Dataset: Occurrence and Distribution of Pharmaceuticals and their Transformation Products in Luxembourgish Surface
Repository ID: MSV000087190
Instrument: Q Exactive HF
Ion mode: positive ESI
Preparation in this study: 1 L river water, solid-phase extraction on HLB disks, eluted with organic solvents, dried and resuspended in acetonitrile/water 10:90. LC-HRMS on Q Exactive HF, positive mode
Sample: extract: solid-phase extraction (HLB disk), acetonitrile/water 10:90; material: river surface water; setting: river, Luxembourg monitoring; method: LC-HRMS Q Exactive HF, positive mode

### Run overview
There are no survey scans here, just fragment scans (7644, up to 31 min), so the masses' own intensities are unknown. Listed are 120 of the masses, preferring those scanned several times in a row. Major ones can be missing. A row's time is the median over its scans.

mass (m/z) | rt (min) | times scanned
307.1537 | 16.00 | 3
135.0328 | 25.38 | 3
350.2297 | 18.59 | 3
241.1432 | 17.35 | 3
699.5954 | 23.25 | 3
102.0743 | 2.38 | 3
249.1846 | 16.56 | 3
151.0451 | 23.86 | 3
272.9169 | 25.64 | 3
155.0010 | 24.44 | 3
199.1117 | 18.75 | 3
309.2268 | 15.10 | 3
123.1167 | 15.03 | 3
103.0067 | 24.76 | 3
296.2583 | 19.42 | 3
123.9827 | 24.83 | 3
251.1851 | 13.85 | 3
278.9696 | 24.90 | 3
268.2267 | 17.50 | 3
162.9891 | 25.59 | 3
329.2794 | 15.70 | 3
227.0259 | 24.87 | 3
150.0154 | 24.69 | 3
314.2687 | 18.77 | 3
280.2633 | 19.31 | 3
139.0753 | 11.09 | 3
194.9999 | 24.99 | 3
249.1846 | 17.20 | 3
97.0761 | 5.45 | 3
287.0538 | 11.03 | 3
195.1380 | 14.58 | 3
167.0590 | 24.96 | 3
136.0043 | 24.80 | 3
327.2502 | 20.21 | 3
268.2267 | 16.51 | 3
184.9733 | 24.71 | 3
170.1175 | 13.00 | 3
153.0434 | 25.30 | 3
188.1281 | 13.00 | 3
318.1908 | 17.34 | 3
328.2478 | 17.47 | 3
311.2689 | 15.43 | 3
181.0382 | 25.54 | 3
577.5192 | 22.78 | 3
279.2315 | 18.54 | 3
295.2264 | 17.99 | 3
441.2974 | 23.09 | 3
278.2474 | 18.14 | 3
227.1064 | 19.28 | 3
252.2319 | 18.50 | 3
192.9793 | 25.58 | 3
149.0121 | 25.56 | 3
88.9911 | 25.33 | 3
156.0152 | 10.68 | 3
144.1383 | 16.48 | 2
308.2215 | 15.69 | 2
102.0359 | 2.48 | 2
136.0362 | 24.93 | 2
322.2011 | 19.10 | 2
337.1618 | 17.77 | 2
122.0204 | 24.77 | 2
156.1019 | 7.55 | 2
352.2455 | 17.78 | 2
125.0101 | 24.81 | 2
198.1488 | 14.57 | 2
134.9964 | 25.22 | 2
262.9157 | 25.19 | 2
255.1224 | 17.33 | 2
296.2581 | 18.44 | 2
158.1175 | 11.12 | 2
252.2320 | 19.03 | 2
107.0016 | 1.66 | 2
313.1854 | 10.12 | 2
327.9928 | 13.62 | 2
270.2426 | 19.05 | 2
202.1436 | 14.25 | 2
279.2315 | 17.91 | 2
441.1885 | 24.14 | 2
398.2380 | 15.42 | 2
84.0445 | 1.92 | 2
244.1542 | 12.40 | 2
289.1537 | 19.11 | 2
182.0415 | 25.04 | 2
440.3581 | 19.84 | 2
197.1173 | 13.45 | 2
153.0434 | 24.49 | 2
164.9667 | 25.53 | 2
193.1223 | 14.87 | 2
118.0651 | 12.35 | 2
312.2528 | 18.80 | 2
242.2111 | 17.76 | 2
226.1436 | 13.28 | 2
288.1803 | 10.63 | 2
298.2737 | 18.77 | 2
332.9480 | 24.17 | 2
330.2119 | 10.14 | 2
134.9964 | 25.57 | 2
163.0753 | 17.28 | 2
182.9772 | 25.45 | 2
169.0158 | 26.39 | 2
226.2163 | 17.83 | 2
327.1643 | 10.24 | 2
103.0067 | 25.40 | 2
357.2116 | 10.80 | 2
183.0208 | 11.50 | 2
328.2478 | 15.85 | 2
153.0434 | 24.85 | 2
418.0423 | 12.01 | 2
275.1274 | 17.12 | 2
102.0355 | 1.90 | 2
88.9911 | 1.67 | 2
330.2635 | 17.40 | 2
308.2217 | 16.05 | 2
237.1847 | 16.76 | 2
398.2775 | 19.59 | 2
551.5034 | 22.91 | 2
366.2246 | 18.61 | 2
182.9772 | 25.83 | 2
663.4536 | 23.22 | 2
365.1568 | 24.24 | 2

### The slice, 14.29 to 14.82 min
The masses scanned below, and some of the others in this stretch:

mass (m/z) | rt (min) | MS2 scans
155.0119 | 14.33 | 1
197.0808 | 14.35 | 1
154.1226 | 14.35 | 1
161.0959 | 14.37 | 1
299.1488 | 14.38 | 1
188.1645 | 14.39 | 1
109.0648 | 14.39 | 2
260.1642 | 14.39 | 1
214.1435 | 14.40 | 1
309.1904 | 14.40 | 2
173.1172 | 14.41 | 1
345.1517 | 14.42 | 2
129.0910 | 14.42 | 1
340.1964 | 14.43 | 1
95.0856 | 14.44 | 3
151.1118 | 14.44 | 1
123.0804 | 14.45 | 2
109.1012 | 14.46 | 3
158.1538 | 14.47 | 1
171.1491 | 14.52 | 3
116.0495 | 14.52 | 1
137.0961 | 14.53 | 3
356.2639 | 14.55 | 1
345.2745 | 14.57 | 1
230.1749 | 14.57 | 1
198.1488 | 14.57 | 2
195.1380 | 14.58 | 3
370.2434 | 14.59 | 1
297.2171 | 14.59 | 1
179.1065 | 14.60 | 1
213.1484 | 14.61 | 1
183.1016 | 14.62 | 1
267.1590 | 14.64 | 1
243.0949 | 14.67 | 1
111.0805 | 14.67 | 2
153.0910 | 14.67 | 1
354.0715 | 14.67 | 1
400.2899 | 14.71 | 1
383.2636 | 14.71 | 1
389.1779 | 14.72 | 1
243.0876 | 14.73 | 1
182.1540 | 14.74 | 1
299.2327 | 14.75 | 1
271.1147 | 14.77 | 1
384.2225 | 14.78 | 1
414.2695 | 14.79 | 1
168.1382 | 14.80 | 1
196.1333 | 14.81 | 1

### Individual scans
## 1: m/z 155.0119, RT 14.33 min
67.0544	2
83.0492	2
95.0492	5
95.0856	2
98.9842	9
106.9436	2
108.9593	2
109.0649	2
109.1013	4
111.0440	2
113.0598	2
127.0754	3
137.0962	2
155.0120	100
Ion formula probably C5H4ClN4+.

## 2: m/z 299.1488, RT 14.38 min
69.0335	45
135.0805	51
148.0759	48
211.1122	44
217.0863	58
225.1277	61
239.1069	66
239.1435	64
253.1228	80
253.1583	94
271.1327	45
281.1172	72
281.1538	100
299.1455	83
Ion formula probably C16H19N4O2+. This scan alone may not settle the call. Confidence 0.73.
Peak formulas, by exact mass:
- 69.0335 C4H5O+
- 135.0805 C9H11O+ (loss of C7H8N4O)
- 148.0759 C9H10NO+ (loss of C7H9N3O)
- 271.1327 C15H17N3O2+•
- 281.1172 C16H15N3O2+•

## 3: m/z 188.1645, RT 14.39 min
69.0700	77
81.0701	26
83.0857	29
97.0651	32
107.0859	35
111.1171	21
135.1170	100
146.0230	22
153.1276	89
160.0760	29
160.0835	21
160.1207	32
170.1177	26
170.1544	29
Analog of 10-Hydroxydecanoic acid (O=C(O)CCCCCCCCCO); mass difference -0.9840, +HN -O. Ion C10H22NO2+, neutral C10H21NO2. The link is tentative.
Peak formulas, by exact mass:
- 69.0700 C5H9+ (loss of C5H13NO2)
- 81.0701 C6H9+
- 83.0857 C6H11+ (loss of C4H11NO2)
- 97.0651 C6H9O+
- 107.0859 C8H11+
- 111.1171 C8H15+ (loss of C2H7NO2)
- 135.1170 C10H15+ (loss of 2 H2O + NH3)
- 153.1276 C10H17O+ (loss of H2O + NH3)

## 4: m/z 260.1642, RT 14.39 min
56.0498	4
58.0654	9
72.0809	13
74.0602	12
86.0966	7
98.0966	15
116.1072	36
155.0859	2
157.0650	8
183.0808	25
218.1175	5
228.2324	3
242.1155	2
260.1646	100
C16H22NO2+; most likely C16H21NO2 as [M+H]+. No structure assigned. Confidence 0.99. Class: Naphthalenes.
Peak formulas, by exact mass:
- 56.0498 C3H6N+
- 58.0654 C3H8N+
- 72.0809 C4H10N+ (loss of C12H12O2)
- 74.0602 C3H8NO+ (loss of C13H14O)
- 86.0966 C5H12N+ (loss of C11H10O2)
- 98.0966 C6H12N+ (loss of C10H10O2)
- 116.1072 C6H14NO+ (loss of C10H8O)
- 155.0859 C12H11+ (loss of C4H11NO2)
- 157.0650 C11H9O+ (loss of C5H13NO)
- 183.0808 C13H11O+
- 218.1175 C13H16NO2+ (loss of C3H6)
- 260.1646 C16H22NO2+ precursor

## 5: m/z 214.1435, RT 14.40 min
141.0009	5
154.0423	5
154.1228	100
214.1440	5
C11H20NO3+; most likely C11H19NO3 as [M+H]+. No structure assigned. Confidence 0.84.
Peak formulas, by exact mass:
- 154.1228 C9H16NO+ (loss of C2H4O2)
- 214.1440 C11H20NO3+ precursor

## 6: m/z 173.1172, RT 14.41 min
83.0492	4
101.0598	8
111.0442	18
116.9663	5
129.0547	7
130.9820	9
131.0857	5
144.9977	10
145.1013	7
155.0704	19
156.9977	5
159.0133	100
Ion formula probably C9H17O3+. Another ion of the same compound would help confirm this.

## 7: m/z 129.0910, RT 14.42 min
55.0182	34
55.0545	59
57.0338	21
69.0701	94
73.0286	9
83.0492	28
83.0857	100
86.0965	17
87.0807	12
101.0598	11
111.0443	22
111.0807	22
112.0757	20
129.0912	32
Losses from the precursor: H2O to 111.0807, CH2O2 to 83.0857, C2H6O to 83.0492, C2H4O2 to 69.0701. Fragments with one fitting formula: 111.0807 C7H11O+, 101.0598 C5H9O2+, 87.0807 C5H11O+, 83.0857 C6H11+, 83.0492 C5H7O+, 73.0286 C3H5O2+, 69.0701 C5H9+, 57.0338 C3H5O+, 55.0545 C4H7+, 55.0182 C3H3O+. No confident formula. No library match.

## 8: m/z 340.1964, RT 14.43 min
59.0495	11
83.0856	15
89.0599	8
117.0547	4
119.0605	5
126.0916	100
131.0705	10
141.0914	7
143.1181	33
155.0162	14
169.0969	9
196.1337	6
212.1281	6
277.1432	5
Ion formula probably C14H30NO8+. Another ion of the same compound would help confirm this. Confidence 0.55.
Peak formulas, by exact mass:
- 59.0495 C3H7O+
- 83.0856 C6H11+
- 89.0599 C4H9O2+
- 117.0547 C5H9O3+
- 131.0705 C6H11O3+
- 141.0914 C8H13O2+
- 196.1337 C11H18NO2+
- 212.1281 C11H18NO3+

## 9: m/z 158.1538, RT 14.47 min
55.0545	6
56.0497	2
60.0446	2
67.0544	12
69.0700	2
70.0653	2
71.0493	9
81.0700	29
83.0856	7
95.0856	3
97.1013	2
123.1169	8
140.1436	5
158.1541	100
C9H20NO+; most likely C9H19NO as [M+H]+. No structure assigned. Confidence 0.91.
Peak formulas, by exact mass:
- 55.0545 C4H7+ (loss of C5H13NO)
- 56.0497 C3H6N+ (loss of C6H14O)
- 60.0446 C2H6NO+ (loss of C7H14)
- 67.0544 C5H7+
- 69.0700 C5H9+ (loss of C4H11NO)
- 70.0653 C4H8N+ (loss of C5H12O)
- 71.0493 C4H7O+ (loss of C5H13N)
- 81.0700 C6H9+
- 83.0856 C6H11+ (loss of C3H9NO)
- 95.0856 C7H11+
- 97.1013 C7H13+ (loss of C2H7NO)
- 123.1169 C9H15+ (loss of H2O + NH3)
- 140.1436 C9H18N+ (loss of H2O)
- 158.1541 C9H20NO+ precursor

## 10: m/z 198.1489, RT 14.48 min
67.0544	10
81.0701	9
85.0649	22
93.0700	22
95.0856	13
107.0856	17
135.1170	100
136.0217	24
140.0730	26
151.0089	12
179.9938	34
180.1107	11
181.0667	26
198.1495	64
Composition C11H20NO2+; not identified further. Confidence 0.98.
Peak formulas, by exact mass:
- 67.0544 C5H7+ (loss of C6H13NO2)
- 81.0701 C6H9+ (loss of C5H11NO2)
- 85.0649 C5H9O+ (loss of C6H11NO)
- 93.0700 C7H9+ (loss of C4H11NO2)
- 95.0856 C7H11+ (loss of C4H9NO2)
- 107.0856 C8H11+ (loss of C3H9NO2)
- 135.1170 C10H15+ (loss of CH5NO2)
- 198.1495 C11H20NO2+ precursor

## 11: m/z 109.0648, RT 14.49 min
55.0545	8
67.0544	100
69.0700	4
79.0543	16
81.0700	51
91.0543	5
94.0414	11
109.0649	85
Composition C7H9O+; not identified further. Confidence 1.00.
Peak formulas, by exact mass:
- 55.0545 C4H7+ (loss of C3H2O)
- 67.0544 C5H7+ (loss of C2H2O)
- 79.0543 C6H7+ (loss of CH2O)
- 81.0700 C6H9+ (loss of CO)
- 91.0543 C7H7+ (loss of H2O)
- 94.0414 C6H6O+•
- 109.0649 C7H9O+ precursor

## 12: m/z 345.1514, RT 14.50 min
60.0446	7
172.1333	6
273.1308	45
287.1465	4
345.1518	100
Fragments with one fitting formula: 60.0446 C2H6NO+. No confident formula. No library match.

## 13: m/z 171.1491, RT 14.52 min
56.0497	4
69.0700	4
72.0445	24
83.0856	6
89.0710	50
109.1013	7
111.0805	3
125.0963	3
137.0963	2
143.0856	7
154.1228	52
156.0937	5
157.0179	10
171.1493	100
C9H19N2O+; most likely C9H18N2O as [M+H]+. No structure assigned. Confidence 0.92.
Peak formulas, by exact mass:
- 56.0497 C3H6N+ (loss of C6H13NO)
- 69.0700 C5H9+ (loss of C4H10N2O)
- 72.0445 C3H6NO+ (loss of C6H13N)
- 83.0856 C6H11+ (loss of C3H8N2O)
- 89.0710 C3H9N2O+ (loss of C6H10)
- 109.1013 C8H13+ (loss of CH6N2O)
- 111.0805 C7H11O+ (loss of C2H8N2)
- 125.0963 C8H13O+ (loss of CH6N2)
- 154.1228 C9H16NO+ (loss of NH3)
- 171.1493 C9H19N2O+ precursor

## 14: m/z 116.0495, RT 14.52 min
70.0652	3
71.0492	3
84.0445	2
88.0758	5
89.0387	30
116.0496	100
Composition C8H6N+; not identified further. Confidence 0.97.
Peak formulas, by exact mass:
- 89.0387 C7H5+ (loss of HCN)
- 116.0496 C8H6N+ precursor

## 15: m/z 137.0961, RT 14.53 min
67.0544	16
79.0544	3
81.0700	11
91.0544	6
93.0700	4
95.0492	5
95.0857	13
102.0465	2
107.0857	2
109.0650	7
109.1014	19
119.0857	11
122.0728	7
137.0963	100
Composition C9H13O+; not identified further. Confidence 1.00.
Peak formulas, by exact mass:
- 67.0544 C5H7+ (loss of C4H6O)
- 79.0544 C6H7+ (loss of C3H6O)
- 81.0700 C6H9+ (loss of C3H4O)
- 91.0544 C7H7+ (loss of C2H6O)
- 93.0700 C7H9+ (loss of C2H4O)
- 95.0492 C6H7O+ (loss of C3H6)
- 95.0857 C7H11+ (loss of C2H2O)
- 107.0857 C8H11+ (loss of CH2O)
- 109.0650 C7H9O+ (loss of C2H4)
- 109.1014 C8H13+ (loss of CO)
- 119.0857 C9H11+ (loss of H2O)
- 122.0728 C8H10O+•
- 137.0963 C9H13O+ precursor

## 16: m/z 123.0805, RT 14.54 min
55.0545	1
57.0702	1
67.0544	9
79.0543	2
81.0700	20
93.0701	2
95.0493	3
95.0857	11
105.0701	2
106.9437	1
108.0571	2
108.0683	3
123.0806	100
Composition C8H11O+; not identified further. Confidence 1.00. Class: Phenols.
Peak formulas, by exact mass:
- 55.0545 C4H7+ (loss of C4H4O)
- 57.0702 C4H9+ (loss of C4H2O)
- 67.0544 C5H7+ (loss of C3H4O)
- 79.0543 C6H7+ (loss of C2H4O)
- 81.0700 C6H9+ (loss of C2H2O)
- 93.0701 C7H9+ (loss of CH2O)
- 95.0493 C6H7O+ (loss of C2H4)
- 95.0857 C7H11+ (loss of CO)
- 105.0701 C8H9+ (loss of H2O)
- 108.0571 C7H8O+•
- 123.0806 C8H11O+ precursor

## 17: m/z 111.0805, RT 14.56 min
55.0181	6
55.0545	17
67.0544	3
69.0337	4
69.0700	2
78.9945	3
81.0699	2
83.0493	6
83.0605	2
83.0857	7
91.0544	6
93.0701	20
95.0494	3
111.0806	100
Composition C7H11O+; not identified further. This scan alone may not settle the call. Confidence 0.98.
Peak formulas, by exact mass:
- 55.0181 C3H3O+ (loss of C4H8)
- 55.0545 C4H7+ (loss of C3H4O)
- 67.0544 C5H7+ (loss of C2H4O)
- 69.0337 C4H5O+ (loss of C3H6)
- 69.0700 C5H9+ (loss of C2H2O)
- 81.0699 C6H9+ (loss of CH2O)
- 83.0493 C5H7O+ (loss of C2H4)
- 83.0857 C6H11+ (loss of CO)
- 93.0701 C7H9+ (loss of H2O)
- 95.0494 C6H7O+ (loss of CH4)
- 111.0806 C7H11O+ precursor

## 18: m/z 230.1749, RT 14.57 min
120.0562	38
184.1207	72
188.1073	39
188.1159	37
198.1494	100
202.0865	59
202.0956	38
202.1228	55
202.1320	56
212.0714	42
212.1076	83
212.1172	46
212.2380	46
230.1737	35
Ion formula probably C12H24NO3+.

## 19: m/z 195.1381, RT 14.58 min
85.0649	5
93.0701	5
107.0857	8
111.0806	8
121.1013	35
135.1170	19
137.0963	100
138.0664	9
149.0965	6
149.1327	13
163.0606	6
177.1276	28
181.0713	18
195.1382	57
Composition C12H19O2+; not identified further. Confidence 1.00.
Peak formulas, by exact mass:
- 85.0649 C5H9O+ (loss of C7H10O)
- 93.0701 C7H9+ (loss of C5H10O2)
- 107.0857 C8H11+ (loss of C4H8O2)
- 111.0806 C7H11O+ (loss of C5H8O)
- 121.1013 C9H13+ (loss of C3H6O2)
- 135.1170 C10H15+ (loss of C2H4O2)
- 137.0963 C9H13O+ (loss of C3H6O)
- 149.0965 C10H13O+ (loss of C2H6O)
- 149.1327 C11H17+ (loss of CH2O2)
- 177.1276 C12H17O+ (loss of H2O)
- 195.1382 C12H19O2+ precursor

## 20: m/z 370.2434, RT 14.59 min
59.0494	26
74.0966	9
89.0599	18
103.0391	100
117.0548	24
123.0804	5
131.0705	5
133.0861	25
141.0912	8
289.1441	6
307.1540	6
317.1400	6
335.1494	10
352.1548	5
C16H36NO8+; most likely C16H32O8 as [M+NH4]+. No structure assigned. Confidence 0.92. Class: Carboxylic acids and derivatives.
Peak formulas, by exact mass:
- 59.0494 C3H7O+
- 89.0599 C4H9O2+
- 103.0391 C4H7O3+
- 117.0548 C5H9O3+
- 123.0804 C8H11O+
- 131.0705 C6H11O3+
- 133.0861 C6H13O3+
- 141.0912 C8H13O2+

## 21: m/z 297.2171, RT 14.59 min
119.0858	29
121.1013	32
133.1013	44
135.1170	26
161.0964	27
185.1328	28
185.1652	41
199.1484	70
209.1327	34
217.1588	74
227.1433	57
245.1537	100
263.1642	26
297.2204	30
Fragments with one fitting formula: 135.1170 C10H15+, 133.1013 C10H13+, 121.1013 C9H13+, 119.0858 C9H11+. Candidate ion formulas, none certain: C16H29N2O3+ 0.15. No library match.

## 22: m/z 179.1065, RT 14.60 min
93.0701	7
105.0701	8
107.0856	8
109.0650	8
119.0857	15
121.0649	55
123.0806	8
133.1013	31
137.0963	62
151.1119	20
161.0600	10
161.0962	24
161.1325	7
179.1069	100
C11H15O2+; most likely C11H14O2 as [M+H]+. No structure assigned. Confidence 0.81. Class: Organooxygen compounds.
Peak formulas, by exact mass:
- 93.0701 C7H9+ (loss of C4H6O2)
- 105.0701 C8H9+ (loss of C3H6O2)
- 107.0856 C8H11+ (loss of C3H4O2)
- 109.0650 C7H9O+ (loss of C4H6O)
- 119.0857 C9H11+ (loss of C2H4O2)
- 121.0649 C8H9O+ (loss of C3H6O)
- 123.0806 C8H11O+ (loss of C3H4O)
- 133.1013 C10H13+ (loss of CH2O2)
- 137.0963 C9H13O+ (loss of C2H2O)
- 151.1119 C10H15O+ (loss of CO)
- 161.0962 C11H13O+ (loss of H2O)
- 179.1069 C11H15O2+ precursor
Structure candidates for C11H14O2 [M+H]+, most likely first:
- 3-acetyl-2,4,4-trimethylcyclohexa-2,5-dien-1-one, CC(=O)C1=C(C)C(=O)C=CC1(C)C 16%
- 2,6-dimethyl-6-(2-oxopropyl)cyclohexa-2,4-dien-1-one, CC(=O)CC1(C)C=CC=C(C)C1=O 10%
- 5-acetyl-4,6,6-trimethylcyclohexa-2,4-dien-1-one, CC(=O)C1=C(C)C=CC(=O)C1(C)C 7%
- none of these 67%

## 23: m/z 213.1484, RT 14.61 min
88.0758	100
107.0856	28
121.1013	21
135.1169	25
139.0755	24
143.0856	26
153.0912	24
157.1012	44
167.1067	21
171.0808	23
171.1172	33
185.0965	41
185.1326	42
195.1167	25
Ion formula probably C12H21O3+. Confidence 0.86.
Peak formulas, by exact mass:
- 107.0856 C8H11+ (loss of C4H10O3)
- 121.1013 C9H13+ (loss of C3H8O3)
- 135.1169 C10H15+ (loss of C2H6O3)
- 139.0755 C8H11O2+ (loss of C4H10O)
- 143.0856 C11H11+
- 153.0912 C9H13O2+ (loss of C3H8O)
- 167.1067 C10H15O2+ (loss of C2H6O)

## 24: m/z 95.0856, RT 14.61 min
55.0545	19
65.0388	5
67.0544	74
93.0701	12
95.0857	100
Composition C7H11+; not identified further. Confidence 1.00.
Peak formulas, by exact mass:
- 55.0545 C4H7+ (loss of C3H4)
- 65.0388 C5H5+ (loss of C2H6)
- 67.0544 C5H7+ (loss of C2H4)
- 95.0857 C7H11+ precursor

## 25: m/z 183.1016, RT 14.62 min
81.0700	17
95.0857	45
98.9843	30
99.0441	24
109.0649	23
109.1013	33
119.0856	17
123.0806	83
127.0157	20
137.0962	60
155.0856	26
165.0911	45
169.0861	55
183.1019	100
C10H15O3+; most likely C10H14O3 as [M+H]+. No structure assigned. Confidence 0.80.
Peak formulas, by exact mass:
- 81.0700 C6H9+ (loss of C4H6O3)
- 95.0857 C7H11+ (loss of C3H4O3)
- 99.0441 C5H7O2+ (loss of C5H8O)
- 109.0649 C7H9O+ (loss of C3H6O2)
- 109.1013 C8H13+ (loss of C2H2O3)
- 119.0856 C9H11+ (loss of CH2O2 + H2O)
- 123.0806 C8H11O+ (loss of C2H4O2)
- 137.0962 C9H13O+ (loss of CH2O2)
- 165.0911 C10H13O2+ (loss of H2O)
- 169.0861 C9H13O3+ (loss of CH2)
- 183.1019 C10H15O3+ precursor

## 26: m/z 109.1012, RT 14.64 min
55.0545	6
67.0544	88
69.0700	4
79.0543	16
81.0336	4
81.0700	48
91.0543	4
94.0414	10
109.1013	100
Composition C8H13+; not identified further. Confidence 1.00.
Peak formulas, by exact mass:
- 55.0545 C4H7+ (loss of C4H6)
- 67.0544 C5H7+ (loss of C3H6)
- 69.0700 C5H9+ (loss of C3H4)
- 79.0543 C6H7+ (loss of C2H6)
- 81.0700 C6H9+ (loss of C2H4)
- 109.1013 C8H13+ precursor

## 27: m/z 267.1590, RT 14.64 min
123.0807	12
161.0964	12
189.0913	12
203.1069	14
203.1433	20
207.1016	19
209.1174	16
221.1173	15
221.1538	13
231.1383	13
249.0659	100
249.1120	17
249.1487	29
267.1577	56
Losses from the precursor: H2O to 249.1487, CH2O2 to 221.1538, C2H6O to 221.1173, CH2O2 + H2O to 203.1433. Fragments with one fitting formula: 123.0807 C8H11O+. No confident formula. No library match.

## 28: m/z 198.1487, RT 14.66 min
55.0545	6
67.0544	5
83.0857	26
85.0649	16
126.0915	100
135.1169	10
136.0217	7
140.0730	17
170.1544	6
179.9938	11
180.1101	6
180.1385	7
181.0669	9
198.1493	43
Composition C11H20NO2+; not identified further. Confidence 1.00.
Peak formulas, by exact mass:
- 55.0545 C4H7+ (loss of C7H13NO2)
- 67.0544 C5H7+ (loss of C6H13NO2)
- 83.0857 C6H11+ (loss of C5H9NO2)
- 85.0649 C5H9O+ (loss of C6H11NO)
- 126.0915 C7H12NO+ (loss of C4H8O)
- 135.1169 C10H15+ (loss of CH5NO2)
- 170.1544 C10H20NO+ (loss of CO)
- 180.1385 C11H18NO+ (loss of H2O)
- 198.1493 C11H20NO2+ precursor

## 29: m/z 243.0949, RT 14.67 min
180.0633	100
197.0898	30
Tentatively N(6)-trifluoroacetyl-lysine, NC(CCCCNC(=O)C(F)(F)F)C(=O)O (C8H13F3N2O3, [M+H]+). Confidence 0.64.
Peak formulas, by exact mass:
- 180.0633 C7H9F3NO+ (loss of CH5NO2)
- 197.0898 C7H12F3N2O+ (loss of CH2O2)
Structure candidates for C8H13F3N2O3 [M+H]+, most likely first:
- N(6)-trifluoroacetyl-lysine, NC(CCCCNC(=O)C(F)(F)F)C(=O)O 64%
- none of these 36%

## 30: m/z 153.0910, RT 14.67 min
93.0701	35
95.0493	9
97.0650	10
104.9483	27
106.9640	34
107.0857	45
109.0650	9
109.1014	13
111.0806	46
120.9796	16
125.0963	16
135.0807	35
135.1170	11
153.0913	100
Composition C9H13O2+; not identified further. Confidence 0.96.
Peak formulas, by exact mass:
- 93.0701 C7H9+ (loss of C2H4O2)
- 95.0493 C6H7O+ (loss of C3H6O)
- 97.0650 C6H9O+ (loss of C3H4O)
- 107.0857 C8H11+ (loss of CH2O2)
- 109.0650 C7H9O+ (loss of C2H4O)
- 109.1014 C8H13+ (loss of CO2)
- 111.0806 C7H11O+ (loss of C2H2O)
- 125.0963 C8H13O+ (loss of CO)
- 135.0807 C9H11O+ (loss of H2O)
- 153.0913 C9H13O2+ precursor

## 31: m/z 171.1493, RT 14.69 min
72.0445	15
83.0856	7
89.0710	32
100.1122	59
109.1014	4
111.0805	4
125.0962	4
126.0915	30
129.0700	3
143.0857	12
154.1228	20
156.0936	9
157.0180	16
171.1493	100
C9H19N2O+; most likely C9H18N2O as [M+H]+. No structure assigned. Confidence 0.96.
Peak formulas, by exact mass:
- 72.0445 C3H6NO+ (loss of C6H13N)
- 83.0856 C6H11+ (loss of C3H8N2O)
- 89.0710 C3H9N2O+ (loss of C6H10)
- 100.1122 C6H14N+ (loss of C3H5NO)
- 109.1014 C8H13+ (loss of CH6N2O)
- 111.0805 C7H11O+ (loss of C2H8N2)
- 125.0962 C8H13O+ (loss of CH6N2)
- 126.0915 C7H12NO+ (loss of C2H7N)
- 154.1228 C9H16NO+ (loss of NH3)
- 171.1493 C9H19N2O+ precursor
Structure candidates for C9H18N2O [M+H]+, most likely first:
- 3-Cyclohexyl-1,1-dimethylurea, CN(C)C(=O)NC1CCCCC1 5%
- 1-Cyclohexyl-3-ethylurea, CCNC(=O)NC1CCCCC1 5%
- none of these 90%

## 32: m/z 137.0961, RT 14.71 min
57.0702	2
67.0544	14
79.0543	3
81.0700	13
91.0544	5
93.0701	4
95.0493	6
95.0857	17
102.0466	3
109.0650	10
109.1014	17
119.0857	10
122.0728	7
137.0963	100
Composition C9H13O+; not identified further. Confidence 1.00.
Peak formulas, by exact mass:
- 57.0702 C4H9+ (loss of C5H4O)
- 67.0544 C5H7+ (loss of C4H6O)
- 79.0543 C6H7+ (loss of C3H6O)
- 81.0700 C6H9+ (loss of C3H4O)
- 91.0544 C7H7+ (loss of C2H6O)
- 93.0701 C7H9+ (loss of C2H4O)
- 95.0493 C6H7O+ (loss of C3H6)
- 95.0857 C7H11+ (loss of C2H2O)
- 109.0650 C7H9O+ (loss of C2H4)
- 109.1014 C8H13+ (loss of CO)
- 119.0857 C9H11+ (loss of H2O)
- 122.0728 C8H10O+•
- 137.0963 C9H13O+ precursor

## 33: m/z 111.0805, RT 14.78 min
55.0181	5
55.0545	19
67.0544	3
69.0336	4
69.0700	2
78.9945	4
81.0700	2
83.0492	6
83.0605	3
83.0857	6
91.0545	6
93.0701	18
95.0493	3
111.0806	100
Composition C7H11O+; not identified further. Confidence 1.00.
Peak formulas, by exact mass:
- 55.0181 C3H3O+ (loss of C4H8)
- 55.0545 C4H7+ (loss of C3H4O)
- 67.0544 C5H7+ (loss of C2H4O)
- 69.0336 C4H5O+ (loss of C3H6)
- 69.0700 C5H9+ (loss of C2H2O)
- 81.0700 C6H9+ (loss of CH2O)
- 83.0492 C5H7O+ (loss of C2H4)
- 83.0857 C6H11+ (loss of CO)
- 93.0701 C7H9+ (loss of H2O)
- 95.0493 C6H7O+ (loss of CH4)
- 111.0806 C7H11O+ precursor

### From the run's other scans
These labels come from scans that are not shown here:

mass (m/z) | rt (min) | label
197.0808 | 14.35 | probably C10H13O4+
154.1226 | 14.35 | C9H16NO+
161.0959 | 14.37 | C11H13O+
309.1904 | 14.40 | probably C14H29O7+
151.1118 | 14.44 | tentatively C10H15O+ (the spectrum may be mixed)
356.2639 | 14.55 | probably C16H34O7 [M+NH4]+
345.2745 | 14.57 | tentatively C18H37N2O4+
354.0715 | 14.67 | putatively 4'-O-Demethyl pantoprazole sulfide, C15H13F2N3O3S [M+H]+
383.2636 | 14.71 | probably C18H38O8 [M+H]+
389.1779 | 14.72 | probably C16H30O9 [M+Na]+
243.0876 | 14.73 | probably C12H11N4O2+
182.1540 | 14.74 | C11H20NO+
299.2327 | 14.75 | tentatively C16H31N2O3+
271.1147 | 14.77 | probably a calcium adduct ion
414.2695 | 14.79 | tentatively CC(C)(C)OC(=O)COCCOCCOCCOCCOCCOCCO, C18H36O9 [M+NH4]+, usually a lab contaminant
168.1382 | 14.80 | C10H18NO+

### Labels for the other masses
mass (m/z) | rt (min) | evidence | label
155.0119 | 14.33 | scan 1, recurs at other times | tentatively C5H4ClN4+ (perhaps background, or a peak's tail)
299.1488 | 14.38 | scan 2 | tentatively C16H19N4O2+
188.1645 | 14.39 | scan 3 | C10H22NO2+
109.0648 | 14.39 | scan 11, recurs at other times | C7H9O+ (perhaps background, or a peak's tail)
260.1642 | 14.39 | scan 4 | probably C16H21NO2 [M+H]+
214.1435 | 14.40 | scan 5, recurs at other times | probably C11H19NO3 [M+H]+ (perhaps background, or a peak's tail)
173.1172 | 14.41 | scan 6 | tentatively C9H17O3+
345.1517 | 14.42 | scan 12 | not assigned
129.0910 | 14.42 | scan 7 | not assigned
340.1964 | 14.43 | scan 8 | tentatively C14H30NO8+
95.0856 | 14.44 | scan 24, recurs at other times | C7H11+ (perhaps background, or a peak's tail)
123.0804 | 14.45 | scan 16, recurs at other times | C8H11O+ (perhaps background, or a peak's tail)
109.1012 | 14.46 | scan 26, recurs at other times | C8H13+ (perhaps background, or a peak's tail)
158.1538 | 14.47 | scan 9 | probably C9H19NO [M+H]+
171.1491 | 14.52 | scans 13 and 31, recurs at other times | probably C9H18N2O [M+H]+ (perhaps background, or a peak's tail)
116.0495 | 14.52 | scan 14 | C8H6N+
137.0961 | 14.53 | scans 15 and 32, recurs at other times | C9H13O+ (perhaps background, or a peak's tail)
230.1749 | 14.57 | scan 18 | tentatively C12H24NO3+
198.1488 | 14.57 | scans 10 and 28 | C11H20NO2+
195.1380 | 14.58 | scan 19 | C12H19O2+
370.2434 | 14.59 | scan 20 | probably C16H32O8 [M+NH4]+
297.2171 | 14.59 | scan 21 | not assigned
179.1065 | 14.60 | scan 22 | probably C11H14O2 [M+H]+
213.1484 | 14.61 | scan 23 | tentatively C12H21O3+
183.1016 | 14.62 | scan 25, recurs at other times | probably C10H14O3 [M+H]+ (perhaps background, or a peak's tail)
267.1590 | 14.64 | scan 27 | not assigned
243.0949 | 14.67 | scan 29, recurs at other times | tentatively N(6)-trifluoroacetyl-lysine, C8H13F3N2O3 [M+H]+ (perhaps background, or a peak's tail)
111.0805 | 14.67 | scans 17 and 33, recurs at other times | probably C7H11O+ (perhaps background, or a peak's tail)
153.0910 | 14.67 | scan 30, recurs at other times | C9H13O2+ (perhaps background, or a peak's tail)
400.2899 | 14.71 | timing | probably [M+NH4]+ of the molecule that gives 383.2636 (C18H38O8)
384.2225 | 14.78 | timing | probably [M+NH4]+ of the molecule that gives 389.1779 (C16H30O9)
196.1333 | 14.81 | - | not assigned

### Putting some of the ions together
- At 14.71 min, 2 masses probably come from one molecule, C18H38O8: 383.2636 [M+H]+ and 400.2899 [M+NH4]+.
- At 14.72 min, 2 masses probably come from one molecule, C16H30O9: 389.1779 [M+Na]+ and 384.2225 [M+NH4]+.